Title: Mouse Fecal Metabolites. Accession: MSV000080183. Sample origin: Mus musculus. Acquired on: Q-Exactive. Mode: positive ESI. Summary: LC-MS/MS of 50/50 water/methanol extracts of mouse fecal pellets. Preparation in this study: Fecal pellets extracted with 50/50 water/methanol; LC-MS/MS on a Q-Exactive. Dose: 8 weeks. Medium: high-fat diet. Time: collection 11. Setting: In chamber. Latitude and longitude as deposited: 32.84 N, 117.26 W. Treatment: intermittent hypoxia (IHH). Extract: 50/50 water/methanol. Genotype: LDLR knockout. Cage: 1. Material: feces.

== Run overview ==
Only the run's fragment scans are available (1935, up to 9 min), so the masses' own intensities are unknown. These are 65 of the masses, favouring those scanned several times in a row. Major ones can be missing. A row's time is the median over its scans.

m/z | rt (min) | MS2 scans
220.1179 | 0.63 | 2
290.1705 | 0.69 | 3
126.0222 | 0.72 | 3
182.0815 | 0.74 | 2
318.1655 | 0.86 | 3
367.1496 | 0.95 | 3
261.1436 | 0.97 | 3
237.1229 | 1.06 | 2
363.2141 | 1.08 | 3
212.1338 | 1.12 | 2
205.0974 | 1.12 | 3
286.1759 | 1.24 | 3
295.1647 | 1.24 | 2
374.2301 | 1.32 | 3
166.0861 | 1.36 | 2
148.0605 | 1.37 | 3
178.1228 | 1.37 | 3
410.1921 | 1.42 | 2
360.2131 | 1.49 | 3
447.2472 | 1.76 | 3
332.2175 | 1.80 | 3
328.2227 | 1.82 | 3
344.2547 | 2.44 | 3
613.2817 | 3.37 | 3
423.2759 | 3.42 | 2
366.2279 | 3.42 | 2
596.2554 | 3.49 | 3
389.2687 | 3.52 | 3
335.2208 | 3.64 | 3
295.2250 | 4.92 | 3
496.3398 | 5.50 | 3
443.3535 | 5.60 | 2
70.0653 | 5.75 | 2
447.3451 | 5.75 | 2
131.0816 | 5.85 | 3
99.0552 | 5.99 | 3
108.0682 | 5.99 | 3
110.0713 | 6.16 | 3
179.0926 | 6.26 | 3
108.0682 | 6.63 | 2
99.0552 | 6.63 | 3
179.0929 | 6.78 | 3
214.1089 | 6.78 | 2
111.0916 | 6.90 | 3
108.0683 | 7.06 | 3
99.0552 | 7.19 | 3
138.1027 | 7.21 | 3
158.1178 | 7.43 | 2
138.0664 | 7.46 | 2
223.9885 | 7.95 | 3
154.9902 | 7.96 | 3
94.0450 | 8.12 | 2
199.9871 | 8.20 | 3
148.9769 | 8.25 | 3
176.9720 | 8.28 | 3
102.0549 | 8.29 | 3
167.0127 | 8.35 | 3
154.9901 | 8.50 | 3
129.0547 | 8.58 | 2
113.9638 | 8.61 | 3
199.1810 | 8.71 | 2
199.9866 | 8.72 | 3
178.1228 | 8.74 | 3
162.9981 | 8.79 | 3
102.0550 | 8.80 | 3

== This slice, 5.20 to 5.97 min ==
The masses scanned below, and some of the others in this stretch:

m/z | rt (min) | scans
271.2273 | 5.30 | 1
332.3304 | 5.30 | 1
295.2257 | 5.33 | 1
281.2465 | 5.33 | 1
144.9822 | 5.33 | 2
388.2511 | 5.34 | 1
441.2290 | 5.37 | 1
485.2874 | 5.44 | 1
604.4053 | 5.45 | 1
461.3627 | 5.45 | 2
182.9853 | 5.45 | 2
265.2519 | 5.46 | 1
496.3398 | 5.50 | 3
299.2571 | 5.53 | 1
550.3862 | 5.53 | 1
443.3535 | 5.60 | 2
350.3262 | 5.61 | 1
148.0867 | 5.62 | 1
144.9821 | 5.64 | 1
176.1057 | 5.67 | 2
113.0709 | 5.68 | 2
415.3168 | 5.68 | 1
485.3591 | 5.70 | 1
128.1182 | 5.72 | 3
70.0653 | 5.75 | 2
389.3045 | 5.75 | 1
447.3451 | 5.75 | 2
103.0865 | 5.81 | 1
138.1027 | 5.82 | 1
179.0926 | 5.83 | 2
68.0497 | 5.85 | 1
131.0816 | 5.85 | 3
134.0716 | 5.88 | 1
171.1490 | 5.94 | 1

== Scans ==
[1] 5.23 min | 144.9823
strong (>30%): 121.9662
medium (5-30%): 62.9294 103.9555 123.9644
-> Reads as inorganic or metal-containing ion. (p = 0.80)

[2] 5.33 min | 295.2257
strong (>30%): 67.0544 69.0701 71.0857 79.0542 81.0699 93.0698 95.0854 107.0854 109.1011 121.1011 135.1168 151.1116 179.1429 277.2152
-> C18H31O3+; most likely C18H30O3 as [M+H]+. No structure assigned. (p = 0.99).
Fragment ions:
m/z 277.2152 C18H29O2+ (H2O lost)
m/z 179.1429 C12H19O+ (C6H12O2 lost)
m/z 151.1116 C10H15O+ (C8H16O2 lost)
m/z 135.1168 C10H15+ (C8H16O3 lost)
m/z 121.1011 C9H13+ (C9H18O3 lost)
m/z 109.1011 C8H13+ (C10H18O3 lost)
m/z 107.0854 C8H11+ (C10H20O3 lost)
m/z 95.0854 C7H11+
m/z 93.0698 C7H9+
m/z 81.0699 C6H9+
m/z 79.0542 C6H7+
m/z 71.0857 C5H11+
m/z 69.0701 C5H9+
m/z 67.0544 C5H7+

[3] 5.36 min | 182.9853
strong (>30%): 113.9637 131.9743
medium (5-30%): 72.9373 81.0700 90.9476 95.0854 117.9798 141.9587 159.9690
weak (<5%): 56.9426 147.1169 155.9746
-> Reads as inorganic or metal-containing ion. (p = 0.80)

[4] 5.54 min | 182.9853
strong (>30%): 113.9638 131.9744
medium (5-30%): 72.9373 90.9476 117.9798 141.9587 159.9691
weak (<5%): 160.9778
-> Reads as inorganic or metal-containing ion. (p = 0.80)

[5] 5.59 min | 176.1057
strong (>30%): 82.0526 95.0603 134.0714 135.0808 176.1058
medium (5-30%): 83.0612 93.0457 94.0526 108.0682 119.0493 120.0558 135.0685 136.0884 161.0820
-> Tentative composition C11H14NO+. This spectrum alone may not be enough to confirm it. (p = 0.58).
Fragment ions:
m/z 176.1058 precursor
m/z 136.0884 C9H12O+•
m/z 135.0808 C9H11O+ (C2H3N lost)
m/z 135.0685 C8H9NO+•
m/z 134.0714 C9H10O+•
m/z 120.0558 C8H8O+•
m/z 119.0493 C8H7O+ (C3H7N lost)

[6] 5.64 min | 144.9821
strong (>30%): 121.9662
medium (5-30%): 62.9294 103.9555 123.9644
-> Reads as inorganic or metal-containing ion. (p = 0.80)

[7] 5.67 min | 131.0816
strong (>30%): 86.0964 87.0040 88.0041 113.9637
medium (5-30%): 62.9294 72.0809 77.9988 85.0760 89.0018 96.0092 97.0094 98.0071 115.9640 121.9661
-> Tentative composition C5H11N2O2+. This ion alone may not settle the call. Some main peaks are unassigned, so the spectrum may be mixed.

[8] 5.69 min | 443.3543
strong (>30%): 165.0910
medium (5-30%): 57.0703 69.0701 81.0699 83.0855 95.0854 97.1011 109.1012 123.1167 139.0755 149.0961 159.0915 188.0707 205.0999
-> The ion is C29H47O3+. This scan alone may not settle the call. (p = 0.98).
Fragment ions:
m/z 205.0999 C16H13+
m/z 165.0910 C10H13O2+
m/z 149.0961 C10H13O+
m/z 139.0755 C8H11O2+
m/z 123.1167 C9H15+
m/z 109.1012 C8H13+
m/z 97.1011 C7H13+
m/z 95.0854 C7H11+
m/z 83.0855 C6H11+
m/z 81.0699 C6H9+
m/z 69.0701 C5H9+
m/z 57.0703 C4H9+

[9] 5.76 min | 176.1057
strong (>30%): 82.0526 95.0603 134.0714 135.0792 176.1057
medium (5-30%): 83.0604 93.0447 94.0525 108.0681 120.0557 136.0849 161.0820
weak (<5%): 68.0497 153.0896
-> Tentative composition C11H14NO+. This spectrum alone may not be enough to confirm it.

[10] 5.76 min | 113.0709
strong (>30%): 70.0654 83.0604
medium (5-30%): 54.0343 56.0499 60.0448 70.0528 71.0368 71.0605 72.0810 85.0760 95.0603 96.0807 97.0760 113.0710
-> C5H9N2O+; most likely C5H8N2O as [M+H]+. No structure assigned. (p = 0.78).
Fragment ions:
m/z 113.0710 precursor
m/z 95.0603 C5H7N2+ (H2O lost)
m/z 85.0760 C4H9N2+ (CO lost)
m/z 83.0604 C4H7N2+ (CH2O lost)
m/z 71.0605 C3H7N2+ (C2H2O lost)
m/z 70.0654 C4H8N+ (HNCO lost)
m/z 60.0448 C2H6NO+ (C3H3N lost)
m/z 56.0499 C3H6N+ (C2H3NO lost)
m/z 54.0343 C3H4N+ (C2H5NO lost)

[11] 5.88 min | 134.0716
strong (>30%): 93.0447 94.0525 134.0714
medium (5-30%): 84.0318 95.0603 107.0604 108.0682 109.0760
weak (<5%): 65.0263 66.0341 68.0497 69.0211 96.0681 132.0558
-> The ion is C7H8N3+. (p = 1.00).
Fragment ions:
m/z 134.0714 precursor
m/z 107.0604 C6H7N2+ (HCN lost)
m/z 95.0603 C5H7N2+ (C2HN lost)
m/z 94.0525 C5H6N2+•
m/z 93.0447 C5H5N2+ (C2H3N lost)
m/z 68.0497 C4H6N+ (C3H2N2 lost)
m/z 66.0341 C4H4N+ (C3H4N2 lost)

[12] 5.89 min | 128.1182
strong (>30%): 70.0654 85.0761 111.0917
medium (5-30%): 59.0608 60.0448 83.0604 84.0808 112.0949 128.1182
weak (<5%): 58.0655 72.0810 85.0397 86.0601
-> The ion is C6H14N3+. (p = 1.00).
Chance of each structure for C6H13N3 [M+H]+:
2-(2-methyl-4,5-dihydroimidazol-1-yl)ethanamine, CC1=NCCN1CCN 10%
not listed 90%
Fragment ions:
m/z 128.1182 precursor
m/z 111.0917 C6H11N2+ (NH3 lost)
m/z 85.0761 C4H9N2+ (C2H5N lost)
m/z 84.0808 C5H10N+ (CH4N2 lost)
m/z 83.0604 C4H7N2+ (C2H7N lost)
m/z 72.0810 C4H10N+ (C2H4N2 lost)
m/z 70.0654 C4H8N+ (C2H6N2 lost)
m/z 59.0608 C2H7N2+ (C4H7N lost)

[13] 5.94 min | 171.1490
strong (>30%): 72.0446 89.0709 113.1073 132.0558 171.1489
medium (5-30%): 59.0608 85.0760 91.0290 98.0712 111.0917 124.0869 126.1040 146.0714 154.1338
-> C9H19N2O+; most likely C9H18N2O as [M+H]+. No structure assigned. (p = 0.95).
Fragment ions:
m/z 171.1489 precursor
m/z 113.1073 C6H13N2+ (C3H6O lost)
m/z 111.0917 C6H11N2+ (C3H8O lost)
m/z 89.0709 C3H9N2O+ (C6H10 lost)
m/z 85.0760 C4H9N2+ (C5H10O lost)
m/z 72.0446 C3H6NO+ (C6H13N lost)
m/z 59.0608 C2H7N2+ (C7H12O lost)

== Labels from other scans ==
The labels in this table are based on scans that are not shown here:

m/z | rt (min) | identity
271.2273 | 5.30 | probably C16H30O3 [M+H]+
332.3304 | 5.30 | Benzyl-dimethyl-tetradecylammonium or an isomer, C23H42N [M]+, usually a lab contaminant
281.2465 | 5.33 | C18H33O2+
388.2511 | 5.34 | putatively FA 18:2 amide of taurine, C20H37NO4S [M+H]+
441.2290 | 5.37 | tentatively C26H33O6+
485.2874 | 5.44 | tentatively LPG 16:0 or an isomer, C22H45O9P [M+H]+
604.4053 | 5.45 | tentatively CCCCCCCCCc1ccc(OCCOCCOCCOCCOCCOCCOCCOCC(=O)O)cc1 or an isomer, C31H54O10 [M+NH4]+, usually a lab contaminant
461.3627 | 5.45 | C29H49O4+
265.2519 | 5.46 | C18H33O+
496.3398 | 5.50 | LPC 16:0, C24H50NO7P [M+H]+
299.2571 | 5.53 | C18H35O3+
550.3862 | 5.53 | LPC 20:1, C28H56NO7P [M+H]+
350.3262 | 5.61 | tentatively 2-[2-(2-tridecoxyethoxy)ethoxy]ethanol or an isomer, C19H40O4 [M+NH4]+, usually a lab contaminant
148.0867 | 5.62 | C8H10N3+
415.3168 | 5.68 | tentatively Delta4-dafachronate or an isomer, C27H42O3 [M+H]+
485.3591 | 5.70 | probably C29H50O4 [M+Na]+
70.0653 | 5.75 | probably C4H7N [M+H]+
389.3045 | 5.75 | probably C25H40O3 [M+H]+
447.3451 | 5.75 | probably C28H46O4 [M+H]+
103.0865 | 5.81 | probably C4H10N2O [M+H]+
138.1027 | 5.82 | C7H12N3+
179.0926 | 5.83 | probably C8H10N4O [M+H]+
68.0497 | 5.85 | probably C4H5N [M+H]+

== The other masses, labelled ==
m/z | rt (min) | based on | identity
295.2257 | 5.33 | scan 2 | probably C18H30O3 [M+H]+
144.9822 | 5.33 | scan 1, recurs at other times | probably an inorganic or metal-containing ion (perhaps background, or a peak's tail)
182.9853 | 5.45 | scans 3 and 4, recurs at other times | probably an inorganic or metal-containing ion (perhaps background, or a peak's tail)
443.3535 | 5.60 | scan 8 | probably C29H47O3+
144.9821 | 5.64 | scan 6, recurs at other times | probably an inorganic or metal-containing ion (perhaps background, or a peak's tail)
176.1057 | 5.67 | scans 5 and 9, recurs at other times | tentatively C11H14NO+ (perhaps background, or a peak's tail)
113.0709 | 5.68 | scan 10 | probably C5H8N2O [M+H]+
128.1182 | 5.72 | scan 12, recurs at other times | C6H14N3+ (perhaps background, or a peak's tail)
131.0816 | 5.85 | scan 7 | tentatively C5H11N2O2+ (the spectrum may be mixed)
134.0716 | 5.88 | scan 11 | C7H8N3+
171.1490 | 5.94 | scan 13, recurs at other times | probably C9H18N2O [M+H]+ (perhaps background, or a peak's tail)